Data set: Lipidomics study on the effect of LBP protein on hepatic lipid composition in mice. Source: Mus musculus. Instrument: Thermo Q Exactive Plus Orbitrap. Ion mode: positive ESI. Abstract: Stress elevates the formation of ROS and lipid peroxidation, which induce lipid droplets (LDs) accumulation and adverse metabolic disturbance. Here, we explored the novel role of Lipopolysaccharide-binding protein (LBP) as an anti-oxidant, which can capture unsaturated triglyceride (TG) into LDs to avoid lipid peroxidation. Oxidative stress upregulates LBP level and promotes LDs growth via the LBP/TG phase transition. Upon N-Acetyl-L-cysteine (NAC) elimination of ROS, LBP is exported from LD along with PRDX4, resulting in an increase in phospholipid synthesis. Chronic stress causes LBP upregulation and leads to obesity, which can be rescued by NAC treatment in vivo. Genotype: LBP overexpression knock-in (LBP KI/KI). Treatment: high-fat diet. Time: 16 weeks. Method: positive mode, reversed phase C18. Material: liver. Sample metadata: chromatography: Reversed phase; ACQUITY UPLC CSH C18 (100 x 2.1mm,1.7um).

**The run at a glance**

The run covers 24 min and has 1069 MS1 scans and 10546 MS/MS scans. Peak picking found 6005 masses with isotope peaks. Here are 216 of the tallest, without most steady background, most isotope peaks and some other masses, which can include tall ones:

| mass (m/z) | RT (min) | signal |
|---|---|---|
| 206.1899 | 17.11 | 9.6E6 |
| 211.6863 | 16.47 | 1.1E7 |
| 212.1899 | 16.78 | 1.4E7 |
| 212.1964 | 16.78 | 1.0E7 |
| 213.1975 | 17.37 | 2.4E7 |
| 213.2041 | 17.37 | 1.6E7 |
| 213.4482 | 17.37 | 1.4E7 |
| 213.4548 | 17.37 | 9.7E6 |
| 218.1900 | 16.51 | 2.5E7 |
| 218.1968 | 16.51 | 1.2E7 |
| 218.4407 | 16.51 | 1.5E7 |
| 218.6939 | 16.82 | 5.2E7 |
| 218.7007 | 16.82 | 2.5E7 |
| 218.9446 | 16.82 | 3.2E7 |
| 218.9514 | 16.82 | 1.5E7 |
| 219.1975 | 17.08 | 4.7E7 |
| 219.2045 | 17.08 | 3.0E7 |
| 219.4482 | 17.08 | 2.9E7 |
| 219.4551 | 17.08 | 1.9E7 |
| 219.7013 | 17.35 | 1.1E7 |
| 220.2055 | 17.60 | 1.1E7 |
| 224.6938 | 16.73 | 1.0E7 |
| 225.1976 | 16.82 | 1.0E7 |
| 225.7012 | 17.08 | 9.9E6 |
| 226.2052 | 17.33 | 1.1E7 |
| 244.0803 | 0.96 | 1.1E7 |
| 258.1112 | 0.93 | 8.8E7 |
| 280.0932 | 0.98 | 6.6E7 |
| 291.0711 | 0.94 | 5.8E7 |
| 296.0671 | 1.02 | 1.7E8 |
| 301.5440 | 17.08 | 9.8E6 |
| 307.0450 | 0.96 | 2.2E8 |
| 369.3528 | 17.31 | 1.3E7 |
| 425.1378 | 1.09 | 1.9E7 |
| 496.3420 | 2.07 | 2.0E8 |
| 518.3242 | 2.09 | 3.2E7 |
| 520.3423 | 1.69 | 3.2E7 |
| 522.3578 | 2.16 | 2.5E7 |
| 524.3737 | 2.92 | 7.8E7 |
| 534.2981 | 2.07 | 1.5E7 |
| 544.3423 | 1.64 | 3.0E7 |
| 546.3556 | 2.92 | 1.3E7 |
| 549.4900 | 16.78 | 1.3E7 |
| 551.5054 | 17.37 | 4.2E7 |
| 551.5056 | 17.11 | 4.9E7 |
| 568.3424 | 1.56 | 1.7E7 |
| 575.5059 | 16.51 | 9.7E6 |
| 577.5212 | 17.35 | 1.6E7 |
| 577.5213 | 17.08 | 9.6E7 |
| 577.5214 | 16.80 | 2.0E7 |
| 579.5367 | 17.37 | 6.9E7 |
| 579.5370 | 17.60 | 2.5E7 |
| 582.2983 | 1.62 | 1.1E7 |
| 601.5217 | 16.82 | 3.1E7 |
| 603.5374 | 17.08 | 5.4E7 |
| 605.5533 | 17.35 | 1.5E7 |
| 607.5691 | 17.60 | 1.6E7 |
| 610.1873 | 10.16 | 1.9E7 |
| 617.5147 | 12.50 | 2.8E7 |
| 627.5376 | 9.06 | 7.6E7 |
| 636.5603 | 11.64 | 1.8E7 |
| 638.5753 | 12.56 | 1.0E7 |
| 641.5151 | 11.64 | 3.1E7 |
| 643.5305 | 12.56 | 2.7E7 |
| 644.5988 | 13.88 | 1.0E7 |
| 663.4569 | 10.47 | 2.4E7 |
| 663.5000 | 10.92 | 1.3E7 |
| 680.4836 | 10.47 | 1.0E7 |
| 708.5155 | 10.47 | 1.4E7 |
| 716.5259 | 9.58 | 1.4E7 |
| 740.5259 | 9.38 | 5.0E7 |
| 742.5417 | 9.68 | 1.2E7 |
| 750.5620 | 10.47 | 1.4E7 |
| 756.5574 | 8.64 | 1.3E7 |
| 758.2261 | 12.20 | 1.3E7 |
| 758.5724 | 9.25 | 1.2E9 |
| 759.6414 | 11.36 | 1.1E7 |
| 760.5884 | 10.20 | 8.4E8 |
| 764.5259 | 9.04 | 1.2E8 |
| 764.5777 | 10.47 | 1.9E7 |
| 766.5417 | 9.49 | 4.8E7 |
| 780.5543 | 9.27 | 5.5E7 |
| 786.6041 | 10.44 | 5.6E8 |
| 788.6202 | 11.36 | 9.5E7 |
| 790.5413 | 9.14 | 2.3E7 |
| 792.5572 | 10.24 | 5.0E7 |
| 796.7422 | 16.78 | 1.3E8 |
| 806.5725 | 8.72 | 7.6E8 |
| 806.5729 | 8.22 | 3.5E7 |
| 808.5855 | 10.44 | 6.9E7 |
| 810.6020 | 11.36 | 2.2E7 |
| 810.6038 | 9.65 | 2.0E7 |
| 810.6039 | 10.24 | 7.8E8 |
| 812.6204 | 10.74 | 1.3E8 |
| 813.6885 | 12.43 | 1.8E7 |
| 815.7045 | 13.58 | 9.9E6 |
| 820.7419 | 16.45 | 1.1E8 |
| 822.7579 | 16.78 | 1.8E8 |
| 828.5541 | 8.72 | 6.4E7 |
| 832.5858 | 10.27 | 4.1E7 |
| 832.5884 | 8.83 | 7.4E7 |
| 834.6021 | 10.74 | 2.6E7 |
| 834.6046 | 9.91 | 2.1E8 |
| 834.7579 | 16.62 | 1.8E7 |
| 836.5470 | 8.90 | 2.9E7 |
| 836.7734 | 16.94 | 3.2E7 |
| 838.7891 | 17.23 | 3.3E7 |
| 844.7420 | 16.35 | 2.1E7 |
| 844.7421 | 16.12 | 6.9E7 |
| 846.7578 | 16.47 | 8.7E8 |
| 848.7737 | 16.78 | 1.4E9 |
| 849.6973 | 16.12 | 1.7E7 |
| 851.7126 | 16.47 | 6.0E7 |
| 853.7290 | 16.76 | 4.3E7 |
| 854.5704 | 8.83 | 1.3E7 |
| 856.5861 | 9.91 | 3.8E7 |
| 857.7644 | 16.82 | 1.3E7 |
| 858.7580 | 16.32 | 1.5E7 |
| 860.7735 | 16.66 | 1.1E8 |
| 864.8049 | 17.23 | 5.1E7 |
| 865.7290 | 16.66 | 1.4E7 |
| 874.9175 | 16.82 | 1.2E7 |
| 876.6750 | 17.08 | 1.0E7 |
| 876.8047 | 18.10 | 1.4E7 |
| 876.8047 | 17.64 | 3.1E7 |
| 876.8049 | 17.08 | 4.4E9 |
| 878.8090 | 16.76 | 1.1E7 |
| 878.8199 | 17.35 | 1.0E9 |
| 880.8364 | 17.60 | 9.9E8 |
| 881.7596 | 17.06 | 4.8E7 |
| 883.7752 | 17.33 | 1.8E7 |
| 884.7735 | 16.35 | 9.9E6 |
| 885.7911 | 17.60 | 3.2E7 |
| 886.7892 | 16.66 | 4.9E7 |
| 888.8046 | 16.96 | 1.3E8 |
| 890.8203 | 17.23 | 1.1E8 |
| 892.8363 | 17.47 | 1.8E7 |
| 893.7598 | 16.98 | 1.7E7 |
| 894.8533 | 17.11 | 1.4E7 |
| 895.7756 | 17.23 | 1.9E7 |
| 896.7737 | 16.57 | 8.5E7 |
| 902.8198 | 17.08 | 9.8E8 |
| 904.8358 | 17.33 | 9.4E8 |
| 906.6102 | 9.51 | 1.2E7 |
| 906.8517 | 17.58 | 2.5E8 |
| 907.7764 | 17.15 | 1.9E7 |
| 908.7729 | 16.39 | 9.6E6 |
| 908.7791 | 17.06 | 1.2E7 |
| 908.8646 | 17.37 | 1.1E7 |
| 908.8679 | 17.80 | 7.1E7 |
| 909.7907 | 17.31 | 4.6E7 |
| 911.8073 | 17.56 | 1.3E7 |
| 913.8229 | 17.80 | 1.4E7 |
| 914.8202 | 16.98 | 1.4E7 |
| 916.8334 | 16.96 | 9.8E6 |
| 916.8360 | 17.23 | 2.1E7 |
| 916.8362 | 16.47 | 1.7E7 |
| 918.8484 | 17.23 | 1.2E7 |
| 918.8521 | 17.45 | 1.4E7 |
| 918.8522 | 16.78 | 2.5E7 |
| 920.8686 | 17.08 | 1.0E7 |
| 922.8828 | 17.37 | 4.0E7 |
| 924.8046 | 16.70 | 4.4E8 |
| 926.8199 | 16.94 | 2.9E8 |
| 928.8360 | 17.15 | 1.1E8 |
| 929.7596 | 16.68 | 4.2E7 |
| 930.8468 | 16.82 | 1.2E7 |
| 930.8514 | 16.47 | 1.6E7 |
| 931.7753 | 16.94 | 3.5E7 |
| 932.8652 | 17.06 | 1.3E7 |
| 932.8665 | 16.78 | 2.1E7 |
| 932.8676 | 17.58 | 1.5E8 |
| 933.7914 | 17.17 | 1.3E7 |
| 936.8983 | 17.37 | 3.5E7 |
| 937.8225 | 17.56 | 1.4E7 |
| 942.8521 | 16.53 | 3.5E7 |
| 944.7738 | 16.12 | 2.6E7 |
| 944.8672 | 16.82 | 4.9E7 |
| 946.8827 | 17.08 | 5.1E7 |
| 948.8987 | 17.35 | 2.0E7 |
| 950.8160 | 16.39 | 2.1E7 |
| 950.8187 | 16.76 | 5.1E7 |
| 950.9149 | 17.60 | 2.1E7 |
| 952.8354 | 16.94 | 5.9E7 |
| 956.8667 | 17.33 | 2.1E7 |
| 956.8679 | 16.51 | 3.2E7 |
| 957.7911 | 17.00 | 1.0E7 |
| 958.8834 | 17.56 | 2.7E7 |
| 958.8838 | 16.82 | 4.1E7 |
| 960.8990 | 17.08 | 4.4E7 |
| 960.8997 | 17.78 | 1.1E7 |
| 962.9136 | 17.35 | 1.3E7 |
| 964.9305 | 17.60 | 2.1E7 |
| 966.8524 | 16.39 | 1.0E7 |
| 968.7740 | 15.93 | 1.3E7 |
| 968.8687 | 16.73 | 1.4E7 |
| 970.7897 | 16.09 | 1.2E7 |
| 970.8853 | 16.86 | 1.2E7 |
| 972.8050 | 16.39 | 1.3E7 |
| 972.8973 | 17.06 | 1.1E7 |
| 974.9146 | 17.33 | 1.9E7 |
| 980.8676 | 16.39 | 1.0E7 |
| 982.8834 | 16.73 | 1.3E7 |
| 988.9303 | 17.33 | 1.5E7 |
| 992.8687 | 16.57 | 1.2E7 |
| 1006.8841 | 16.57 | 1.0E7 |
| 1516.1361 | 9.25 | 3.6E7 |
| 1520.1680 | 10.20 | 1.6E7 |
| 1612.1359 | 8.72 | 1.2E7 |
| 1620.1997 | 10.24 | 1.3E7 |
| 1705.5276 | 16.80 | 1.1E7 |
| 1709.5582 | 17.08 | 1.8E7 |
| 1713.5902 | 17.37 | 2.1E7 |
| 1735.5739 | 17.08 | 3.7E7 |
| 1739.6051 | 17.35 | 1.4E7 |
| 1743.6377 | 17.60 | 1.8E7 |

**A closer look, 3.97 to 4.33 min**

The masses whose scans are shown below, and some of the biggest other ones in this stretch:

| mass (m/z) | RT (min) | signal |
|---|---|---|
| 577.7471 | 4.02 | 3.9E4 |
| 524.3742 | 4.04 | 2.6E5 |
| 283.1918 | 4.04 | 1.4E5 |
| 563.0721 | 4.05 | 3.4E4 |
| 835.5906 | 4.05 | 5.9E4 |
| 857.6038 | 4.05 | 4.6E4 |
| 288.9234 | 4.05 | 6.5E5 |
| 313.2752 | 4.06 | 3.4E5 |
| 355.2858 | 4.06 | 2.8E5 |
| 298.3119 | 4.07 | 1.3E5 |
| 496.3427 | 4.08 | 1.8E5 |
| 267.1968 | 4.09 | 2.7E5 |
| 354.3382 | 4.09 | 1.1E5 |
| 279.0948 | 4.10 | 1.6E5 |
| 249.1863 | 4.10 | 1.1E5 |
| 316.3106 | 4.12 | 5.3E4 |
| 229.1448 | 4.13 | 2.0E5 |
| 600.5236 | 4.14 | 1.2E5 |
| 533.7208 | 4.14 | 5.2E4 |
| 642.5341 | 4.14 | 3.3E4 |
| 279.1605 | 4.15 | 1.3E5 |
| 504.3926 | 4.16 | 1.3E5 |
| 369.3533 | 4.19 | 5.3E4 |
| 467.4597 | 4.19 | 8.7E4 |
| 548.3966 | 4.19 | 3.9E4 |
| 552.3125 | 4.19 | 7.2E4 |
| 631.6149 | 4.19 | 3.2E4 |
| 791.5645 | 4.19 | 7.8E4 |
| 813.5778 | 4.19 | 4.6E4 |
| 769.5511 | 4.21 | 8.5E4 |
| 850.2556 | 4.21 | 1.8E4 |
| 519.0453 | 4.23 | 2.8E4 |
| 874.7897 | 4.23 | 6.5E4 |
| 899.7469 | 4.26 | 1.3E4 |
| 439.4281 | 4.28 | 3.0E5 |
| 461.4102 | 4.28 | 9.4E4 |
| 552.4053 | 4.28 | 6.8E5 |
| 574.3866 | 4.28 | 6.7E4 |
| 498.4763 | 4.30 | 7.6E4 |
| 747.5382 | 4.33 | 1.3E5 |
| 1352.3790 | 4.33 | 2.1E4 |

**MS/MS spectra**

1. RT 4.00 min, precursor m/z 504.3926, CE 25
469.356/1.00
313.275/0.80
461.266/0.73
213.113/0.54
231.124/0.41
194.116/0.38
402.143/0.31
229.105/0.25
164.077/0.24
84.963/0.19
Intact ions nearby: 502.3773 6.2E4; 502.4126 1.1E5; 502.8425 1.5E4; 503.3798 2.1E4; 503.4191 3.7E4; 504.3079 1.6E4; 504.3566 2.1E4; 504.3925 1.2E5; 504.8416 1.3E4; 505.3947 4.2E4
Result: Ion C27H54NO7+, likely [M+NH4]+ of C27H50O7; structure open. Likely class: Glycerolipids.
Peaks: 213.113 C11H17O4+ | 231.124 C11H19O5+ | 313.275 C19H37O3+ | 469.356 C27H49O6+ (H2O + NH3 lost)

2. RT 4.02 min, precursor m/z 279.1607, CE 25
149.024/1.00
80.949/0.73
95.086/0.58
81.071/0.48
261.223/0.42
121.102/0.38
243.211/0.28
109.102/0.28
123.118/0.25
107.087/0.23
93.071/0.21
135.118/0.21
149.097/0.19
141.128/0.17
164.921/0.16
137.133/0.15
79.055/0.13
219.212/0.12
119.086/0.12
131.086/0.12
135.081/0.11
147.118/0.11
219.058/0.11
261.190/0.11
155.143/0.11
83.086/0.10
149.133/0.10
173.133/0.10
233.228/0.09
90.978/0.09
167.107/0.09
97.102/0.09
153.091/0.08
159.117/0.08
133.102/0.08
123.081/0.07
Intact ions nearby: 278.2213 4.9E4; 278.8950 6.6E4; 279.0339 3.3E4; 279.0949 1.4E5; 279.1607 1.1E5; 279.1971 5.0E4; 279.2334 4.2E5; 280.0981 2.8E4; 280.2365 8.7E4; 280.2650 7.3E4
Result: Ion C16H23O4+, likely [M+H]+ of C16H22O4; structure open.
Peaks: 79.055 C6H7+ | 81.071 C6H9+ | 83.086 C6H11+ | 93.071 C7H9+ | 95.086 C7H11+ | 97.102 C7H13+ | 107.087 C8H11+ | 109.102 C8H13+ | 119.086 C9H11+ | 121.102 C9H13+ | 123.081 C8H11O+ | 123.118 C9H15+ | 131.086 C10H11+ | 133.102 C10H13+ | 135.081 C9H11O+ | 135.118 C10H15+ | 137.133 C10H17+ | 141.128 C9H17O+ | 147.118 C11H15+ | 149.024 C8H5O3+ | 149.097 C10H13O+ | 149.133 C11H17+ | 167.107 C10H15O2+ | 173.133 C13H17+
Ranked candidates for C16H22O4 [M+H]+: Dibutyl phthalate, CCCCOC(=O)c1ccccc1C(=O)OCCCC 20% | something else 80%

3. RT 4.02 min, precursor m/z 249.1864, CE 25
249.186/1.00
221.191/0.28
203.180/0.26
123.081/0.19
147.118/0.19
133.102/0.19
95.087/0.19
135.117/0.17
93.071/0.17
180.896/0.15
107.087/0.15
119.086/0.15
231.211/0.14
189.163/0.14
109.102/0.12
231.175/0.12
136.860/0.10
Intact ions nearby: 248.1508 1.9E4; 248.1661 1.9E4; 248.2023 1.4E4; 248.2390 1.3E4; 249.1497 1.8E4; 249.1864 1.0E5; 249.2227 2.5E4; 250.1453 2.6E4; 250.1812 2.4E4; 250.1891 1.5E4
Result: Ion formula C16H25O2+; adduct and structure open.
Peaks: 93.071 C7H9+ | 95.087 C7H11+ | 107.087 C8H11+ | 109.102 C8H13+ | 119.086 C9H11+ | 123.081 C8H11O+ | 133.102 C10H13+ | 135.117 C10H15+ | 147.118 C11H15+ | 221.191 C15H25O+ (CO lost) | 249.186 C16H25O2+ precursor

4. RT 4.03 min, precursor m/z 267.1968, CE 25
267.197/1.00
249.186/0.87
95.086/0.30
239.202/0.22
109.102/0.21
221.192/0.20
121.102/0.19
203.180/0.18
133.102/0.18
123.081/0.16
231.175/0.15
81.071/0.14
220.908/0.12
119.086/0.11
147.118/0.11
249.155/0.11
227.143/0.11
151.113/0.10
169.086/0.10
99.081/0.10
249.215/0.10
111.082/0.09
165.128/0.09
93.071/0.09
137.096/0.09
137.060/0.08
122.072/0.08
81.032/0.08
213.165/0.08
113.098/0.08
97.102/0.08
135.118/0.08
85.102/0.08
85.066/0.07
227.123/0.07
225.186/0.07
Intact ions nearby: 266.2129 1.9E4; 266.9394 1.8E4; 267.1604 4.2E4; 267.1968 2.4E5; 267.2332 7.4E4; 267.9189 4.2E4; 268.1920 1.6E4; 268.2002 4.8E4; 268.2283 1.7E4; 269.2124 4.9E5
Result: Ion formula C16H27O3+; adduct and structure open.
Peaks: 81.071 C6H9+ | 85.066 C5H9O+ | 85.102 C6H13+ | 93.071 C7H9+ | 95.086 C7H11+ | 97.102 C7H13+ | 99.081 C6H11O+ | 109.102 C8H13+ | 111.082 C7H11O+ | 113.098 C7H13O+ | 119.086 C9H11+ | 121.102 C9H13+ | 123.081 C8H11O+ | 133.102 C10H13+ | 135.118 C10H15+ | 137.060 C8H9O2+ | 137.096 C9H13O+ | 147.118 C11H15+ | 151.113 C10H15O+ | 165.128 C11H17O+ | 203.180 C15H23+ (CH2O2 + H2O lost) | 213.165 C16H21+ (3 H2O lost) | 221.192 C15H25O+ (CH2O2 lost) | 239.202 C15H27O2+ (CO lost) | 249.186 C16H25O2+ (H2O lost) | 267.197 C16H27O3+ precursor

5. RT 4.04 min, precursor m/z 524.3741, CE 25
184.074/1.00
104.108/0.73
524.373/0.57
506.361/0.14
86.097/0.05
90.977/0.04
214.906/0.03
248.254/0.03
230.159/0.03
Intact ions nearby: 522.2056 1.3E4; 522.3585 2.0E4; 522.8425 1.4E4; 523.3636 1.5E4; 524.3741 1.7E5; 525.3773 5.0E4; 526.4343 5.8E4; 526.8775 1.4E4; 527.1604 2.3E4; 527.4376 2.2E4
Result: Fragments are those of a lysophosphatidylcholine. Mass fits LPC 18:0, C26H54NO7P, as [M+H]+.
Peaks: 86.097 C5H12N+ | 104.108 C5H14NO+ | 184.074 C5H15NO4P+ | 524.373 C26H55NO7P+ precursor

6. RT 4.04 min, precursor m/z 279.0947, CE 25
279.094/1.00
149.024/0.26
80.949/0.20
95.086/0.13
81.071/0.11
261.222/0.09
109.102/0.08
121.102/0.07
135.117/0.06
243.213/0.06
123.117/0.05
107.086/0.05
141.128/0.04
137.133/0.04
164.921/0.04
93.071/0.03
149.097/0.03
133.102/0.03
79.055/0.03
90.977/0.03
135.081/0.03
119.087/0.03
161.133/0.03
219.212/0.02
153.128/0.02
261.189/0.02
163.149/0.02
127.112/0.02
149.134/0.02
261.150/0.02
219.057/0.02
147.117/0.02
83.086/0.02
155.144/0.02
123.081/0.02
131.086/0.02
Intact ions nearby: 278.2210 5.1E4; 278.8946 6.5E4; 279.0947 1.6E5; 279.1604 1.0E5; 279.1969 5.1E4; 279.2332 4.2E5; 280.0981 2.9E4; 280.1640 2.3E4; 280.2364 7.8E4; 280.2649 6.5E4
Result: Ion formula probably C18H16OP+. A better scan would help confirm this. The spectrum may be mixed.

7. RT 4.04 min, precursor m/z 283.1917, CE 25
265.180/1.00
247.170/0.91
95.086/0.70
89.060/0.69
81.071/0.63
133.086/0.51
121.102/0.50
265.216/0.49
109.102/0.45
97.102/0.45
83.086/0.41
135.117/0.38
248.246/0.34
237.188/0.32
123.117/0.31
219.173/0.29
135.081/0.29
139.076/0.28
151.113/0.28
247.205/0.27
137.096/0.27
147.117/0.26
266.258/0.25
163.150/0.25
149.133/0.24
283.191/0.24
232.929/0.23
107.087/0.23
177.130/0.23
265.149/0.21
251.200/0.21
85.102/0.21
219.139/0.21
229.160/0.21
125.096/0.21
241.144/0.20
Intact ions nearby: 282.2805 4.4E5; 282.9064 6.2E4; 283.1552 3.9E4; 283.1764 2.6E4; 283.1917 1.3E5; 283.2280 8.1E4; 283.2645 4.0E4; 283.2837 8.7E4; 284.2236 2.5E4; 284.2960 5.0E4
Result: Ion C16H27O4+, likely [M+H]+ of C16H26O4; structure open. The spectrum may be mixed.
Peaks: 81.071 C6H9+ | 83.086 C6H11+ | 85.102 C6H13+ | 95.086 C7H11+ | 97.102 C7H13+ | 107.087 C8H11+ | 109.102 C8H13+ | 121.102 C9H13+ | 123.117 C9H15+ | 125.096 C8H13O+ | 135.081 C9H11O+ | 135.117 C10H15+ | 137.096 C9H13O+ | 139.076 C8H11O2+ | 147.117 C11H15+ | 149.133 C11H17+ | 151.113 C10H15O+ | 163.150 C12H19+ | 177.130 C12H17O+ | 219.139 C14H19O2+ | 229.160 C16H21O+ (3 H2O lost) | 237.188 C15H25O2+ (CH2O2 lost) | 283.191 C16H27O4+ precursor

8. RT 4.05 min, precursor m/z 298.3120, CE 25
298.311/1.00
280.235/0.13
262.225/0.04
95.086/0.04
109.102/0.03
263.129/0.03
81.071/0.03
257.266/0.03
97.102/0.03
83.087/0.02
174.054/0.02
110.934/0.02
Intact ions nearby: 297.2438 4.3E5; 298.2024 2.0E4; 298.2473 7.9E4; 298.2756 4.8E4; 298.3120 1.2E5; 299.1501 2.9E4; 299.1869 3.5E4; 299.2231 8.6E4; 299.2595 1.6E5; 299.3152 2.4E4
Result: Ion formula probably C19H40NO+. The call may need more than this one scan. The spectrum may be mixed.

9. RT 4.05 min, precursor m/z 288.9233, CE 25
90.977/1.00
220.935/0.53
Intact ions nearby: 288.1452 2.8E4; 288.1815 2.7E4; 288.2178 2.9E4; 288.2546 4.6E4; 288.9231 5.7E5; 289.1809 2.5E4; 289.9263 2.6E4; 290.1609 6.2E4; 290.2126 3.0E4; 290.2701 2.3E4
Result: Likely inorganic or metal-containing ion.

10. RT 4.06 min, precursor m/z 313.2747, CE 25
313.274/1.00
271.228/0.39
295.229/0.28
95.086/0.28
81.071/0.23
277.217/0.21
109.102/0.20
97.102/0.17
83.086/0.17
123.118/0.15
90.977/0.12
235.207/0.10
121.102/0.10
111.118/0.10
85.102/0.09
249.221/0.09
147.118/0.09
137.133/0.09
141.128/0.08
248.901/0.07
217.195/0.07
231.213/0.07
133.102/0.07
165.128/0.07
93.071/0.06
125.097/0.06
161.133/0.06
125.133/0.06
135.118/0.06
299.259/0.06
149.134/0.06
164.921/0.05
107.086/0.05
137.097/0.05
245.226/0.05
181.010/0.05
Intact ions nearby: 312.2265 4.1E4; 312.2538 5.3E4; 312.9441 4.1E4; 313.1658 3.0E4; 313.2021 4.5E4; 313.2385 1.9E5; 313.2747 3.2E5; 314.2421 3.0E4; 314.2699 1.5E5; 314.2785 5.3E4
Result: Ion formula C19H37O3+; adduct and structure open. May be an in-source fragment.
Peaks: 81.071 C6H9+ | 83.086 C6H11+ | 85.102 C6H13+ | 93.071 C7H9+ | 95.086 C7H11+ | 97.102 C7H13+ | 107.086 C8H11+ | 109.102 C8H13+ | 111.118 C8H15+ | 121.102 C9H13+ | 123.118 C9H15+ | 125.097 C8H13O+ | 125.133 C9H17+ | 133.102 C10H13+ | 135.118 C10H15+ | 137.097 C9H13O+ | 137.133 C10H17+ | 141.128 C9H17O+ | 147.118 C11H15+ | 149.134 C11H17+ | 165.128 C11H17O+ | 231.213 C17H27+ | 235.207 C16H27O+ | 271.228 C16H31O3+ (C3H6 lost) | 313.274 C19H37O3+ precursor

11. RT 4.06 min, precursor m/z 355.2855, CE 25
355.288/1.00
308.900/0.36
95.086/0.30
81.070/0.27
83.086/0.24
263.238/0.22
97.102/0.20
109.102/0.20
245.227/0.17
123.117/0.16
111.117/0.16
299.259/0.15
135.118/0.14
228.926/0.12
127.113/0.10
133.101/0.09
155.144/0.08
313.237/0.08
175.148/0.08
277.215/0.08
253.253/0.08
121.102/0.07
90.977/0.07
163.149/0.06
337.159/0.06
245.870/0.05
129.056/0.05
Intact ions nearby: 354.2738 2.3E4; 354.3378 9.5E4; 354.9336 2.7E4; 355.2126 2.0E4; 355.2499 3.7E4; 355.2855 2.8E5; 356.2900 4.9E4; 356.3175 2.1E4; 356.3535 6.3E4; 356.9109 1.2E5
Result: Ion formula C21H39O4+; adduct and structure open.
Peaks: 81.070 C6H9+ | 83.086 C6H11+ | 95.086 C7H11+ | 97.102 C7H13+ | 109.102 C8H13+ | 111.117 C8H15+ | 121.102 C9H13+ | 123.117 C9H15+ | 127.113 C8H15O+ | 129.056 C6H9O3+ | 133.101 C10H13+ | 135.118 C10H15+ | 155.144 C10H19O+ | 163.149 C12H19+ | 355.288 C21H39O4+ precursor

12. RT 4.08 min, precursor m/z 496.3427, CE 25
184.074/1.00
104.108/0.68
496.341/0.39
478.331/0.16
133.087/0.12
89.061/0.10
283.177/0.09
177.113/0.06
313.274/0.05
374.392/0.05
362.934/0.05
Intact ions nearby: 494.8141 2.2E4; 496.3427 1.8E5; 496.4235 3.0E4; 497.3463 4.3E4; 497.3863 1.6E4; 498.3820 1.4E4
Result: Level 3: LPC 16:0 | C24H50NO7P | [M+H]+.
Peaks: 104.108 C5H14NO+ | 184.074 C5H15NO4P+ | 478.331 C24H49NO6P+ (H2O lost) | 496.341 C24H51NO7P+ precursor

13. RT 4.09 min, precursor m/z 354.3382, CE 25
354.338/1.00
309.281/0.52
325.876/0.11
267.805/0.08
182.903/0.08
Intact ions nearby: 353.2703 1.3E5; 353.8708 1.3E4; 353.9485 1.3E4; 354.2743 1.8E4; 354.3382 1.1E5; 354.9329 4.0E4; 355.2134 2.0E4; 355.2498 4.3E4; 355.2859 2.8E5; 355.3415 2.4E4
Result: Ion formula C22H44NO2+; adduct and structure open.
Peaks: 309.281 C20H37O2+ (C2H7N lost) | 354.338 C22H44NO2+ precursor

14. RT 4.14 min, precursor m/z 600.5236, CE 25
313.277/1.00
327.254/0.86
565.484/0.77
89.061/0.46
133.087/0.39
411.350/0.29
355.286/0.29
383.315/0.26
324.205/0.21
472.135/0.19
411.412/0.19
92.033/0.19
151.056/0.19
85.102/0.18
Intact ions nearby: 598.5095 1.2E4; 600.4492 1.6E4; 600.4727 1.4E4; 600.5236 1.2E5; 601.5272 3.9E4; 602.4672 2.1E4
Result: Ion formula probably C35H70NO6+.
Peaks: 85.102 C6H13+ | 151.056 C12H7+ | 313.277 C19H37O3+ | 327.254 C19H35O4+ | 355.286 C21H39O4+ | 411.350 C25H47O4+

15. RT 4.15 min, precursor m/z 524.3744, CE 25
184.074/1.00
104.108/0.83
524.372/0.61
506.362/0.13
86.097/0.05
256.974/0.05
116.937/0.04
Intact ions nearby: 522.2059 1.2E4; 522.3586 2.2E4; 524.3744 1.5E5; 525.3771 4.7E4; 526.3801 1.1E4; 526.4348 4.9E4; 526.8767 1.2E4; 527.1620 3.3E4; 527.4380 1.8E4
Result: Level 3: LPC 18:0 | C26H54NO7P | [M+H]+.
Peaks: 86.097 C5H12N+ | 104.108 C5H14NO+ | 184.074 C5H15NO4P+ | 524.372 C26H55NO7P+ precursor

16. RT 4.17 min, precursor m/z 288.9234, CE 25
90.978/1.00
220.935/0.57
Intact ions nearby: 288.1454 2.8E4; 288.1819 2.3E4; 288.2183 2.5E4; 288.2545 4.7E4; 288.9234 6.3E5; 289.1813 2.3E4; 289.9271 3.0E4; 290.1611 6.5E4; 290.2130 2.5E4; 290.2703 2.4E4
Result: Likely inorganic or metal-containing ion.

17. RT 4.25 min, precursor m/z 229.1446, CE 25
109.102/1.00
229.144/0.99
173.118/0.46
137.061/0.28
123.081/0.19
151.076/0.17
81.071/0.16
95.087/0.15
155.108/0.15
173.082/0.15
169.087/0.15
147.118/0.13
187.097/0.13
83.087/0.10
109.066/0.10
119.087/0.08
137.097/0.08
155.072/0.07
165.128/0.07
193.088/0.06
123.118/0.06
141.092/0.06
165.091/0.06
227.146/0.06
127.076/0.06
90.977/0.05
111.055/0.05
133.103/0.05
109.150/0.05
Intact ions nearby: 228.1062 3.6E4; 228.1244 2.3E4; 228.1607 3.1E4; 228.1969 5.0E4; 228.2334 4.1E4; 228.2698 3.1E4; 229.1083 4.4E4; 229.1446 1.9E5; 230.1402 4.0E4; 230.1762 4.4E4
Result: Mass differences fit C3H6 to 187.097, C4H8 to 173.082, C6H10O4 to 83.087. Low-mass fragments fit 155.108 C9H15O2+, 155.072 C8H11O3+, 141.092 C8H13O2+, 127.076 C7H11O2+, 123.118 C9H15+, 123.081 C8H11O+, 109.102 C8H13+, 109.066 C7H9O+, 95.087 C7H11+, 83.087 C6H11+, 81.071 C6H9+.

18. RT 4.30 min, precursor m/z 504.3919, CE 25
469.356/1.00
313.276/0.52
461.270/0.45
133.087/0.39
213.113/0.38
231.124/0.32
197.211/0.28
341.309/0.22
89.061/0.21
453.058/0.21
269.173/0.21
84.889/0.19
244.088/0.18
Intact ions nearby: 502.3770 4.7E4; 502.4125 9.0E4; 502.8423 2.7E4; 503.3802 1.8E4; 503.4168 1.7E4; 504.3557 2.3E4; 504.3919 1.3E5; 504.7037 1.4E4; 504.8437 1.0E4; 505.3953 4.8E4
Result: Ion C27H54NO7+, likely [M+NH4]+ of C27H50O7; structure open. Likely class: Glycerolipids. A better scan would help confirm this.
Peaks: 213.113 C11H17O4+ | 231.124 C11H19O5+ | 313.276 C19H37O3+ | 341.309 C21H41O3+ | 469.356 C27H49O6+ (H2O + NH3 lost)

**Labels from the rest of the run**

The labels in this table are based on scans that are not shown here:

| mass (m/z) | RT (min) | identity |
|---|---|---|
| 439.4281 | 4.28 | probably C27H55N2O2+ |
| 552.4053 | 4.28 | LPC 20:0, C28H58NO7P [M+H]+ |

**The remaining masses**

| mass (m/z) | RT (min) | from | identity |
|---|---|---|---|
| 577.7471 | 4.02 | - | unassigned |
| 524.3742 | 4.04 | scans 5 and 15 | LPC 18:0, C26H54NO7P [M+H]+ |
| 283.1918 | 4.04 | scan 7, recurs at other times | probably C16H26O4 [M+H]+ (the spectrum may be mixed) (perhaps background, or a peak's tail) |
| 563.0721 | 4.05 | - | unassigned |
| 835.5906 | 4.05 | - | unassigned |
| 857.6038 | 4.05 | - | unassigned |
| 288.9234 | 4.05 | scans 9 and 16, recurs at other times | probably an inorganic or metal-containing ion (perhaps background, or a peak's tail) |
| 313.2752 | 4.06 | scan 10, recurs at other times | C19H37O3+ (perhaps background, or a peak's tail) |
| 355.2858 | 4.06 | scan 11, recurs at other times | C21H39O4+ (perhaps background, or a peak's tail) |
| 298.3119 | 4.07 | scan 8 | tentatively C19H40NO+ (the spectrum may be mixed) |
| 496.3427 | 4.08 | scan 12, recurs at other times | LPC 16:0, C24H50NO7P [M+H]+ (perhaps background, or a peak's tail) |
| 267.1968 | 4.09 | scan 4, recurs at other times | C16H27O3+ (perhaps background, or a peak's tail) |
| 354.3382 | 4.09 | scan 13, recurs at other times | C22H44NO2+ (perhaps background, or a peak's tail) |
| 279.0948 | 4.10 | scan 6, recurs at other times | tentatively C18H16OP+ (the spectrum may be mixed) (perhaps background, or a peak's tail) |
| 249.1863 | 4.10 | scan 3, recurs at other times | C16H25O2+ (perhaps background, or a peak's tail) |
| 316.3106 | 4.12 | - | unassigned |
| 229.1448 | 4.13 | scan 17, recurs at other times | unassigned (perhaps background, or a peak's tail) |
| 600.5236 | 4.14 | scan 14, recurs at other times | tentatively C35H70NO6+ (perhaps background, or a peak's tail) |
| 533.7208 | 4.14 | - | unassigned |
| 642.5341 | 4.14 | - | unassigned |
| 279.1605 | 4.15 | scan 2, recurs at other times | probably C16H22O4 [M+H]+ (perhaps background, or a peak's tail) |
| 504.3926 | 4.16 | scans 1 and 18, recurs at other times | probably C27H50O7 [M+NH4]+ (perhaps background, or a peak's tail) |
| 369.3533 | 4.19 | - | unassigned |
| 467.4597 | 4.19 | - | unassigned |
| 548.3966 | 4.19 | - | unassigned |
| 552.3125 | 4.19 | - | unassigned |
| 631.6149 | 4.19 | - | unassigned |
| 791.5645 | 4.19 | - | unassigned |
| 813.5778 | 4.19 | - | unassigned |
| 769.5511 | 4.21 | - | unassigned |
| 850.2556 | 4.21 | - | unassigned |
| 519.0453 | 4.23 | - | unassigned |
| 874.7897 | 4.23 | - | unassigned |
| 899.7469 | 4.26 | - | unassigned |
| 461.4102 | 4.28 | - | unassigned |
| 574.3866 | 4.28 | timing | probably [M+Na]+ of the molecule that gives 552.4053 (LPC 20:0) |
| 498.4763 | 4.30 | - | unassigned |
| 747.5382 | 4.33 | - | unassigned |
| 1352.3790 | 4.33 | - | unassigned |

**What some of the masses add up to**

- At 4.28 min, 2 masses probably come from one molecule, LPC 20:0 (C28H58NO7P): 552.4053 [M+H]+ and 574.3866 [M+Na]+.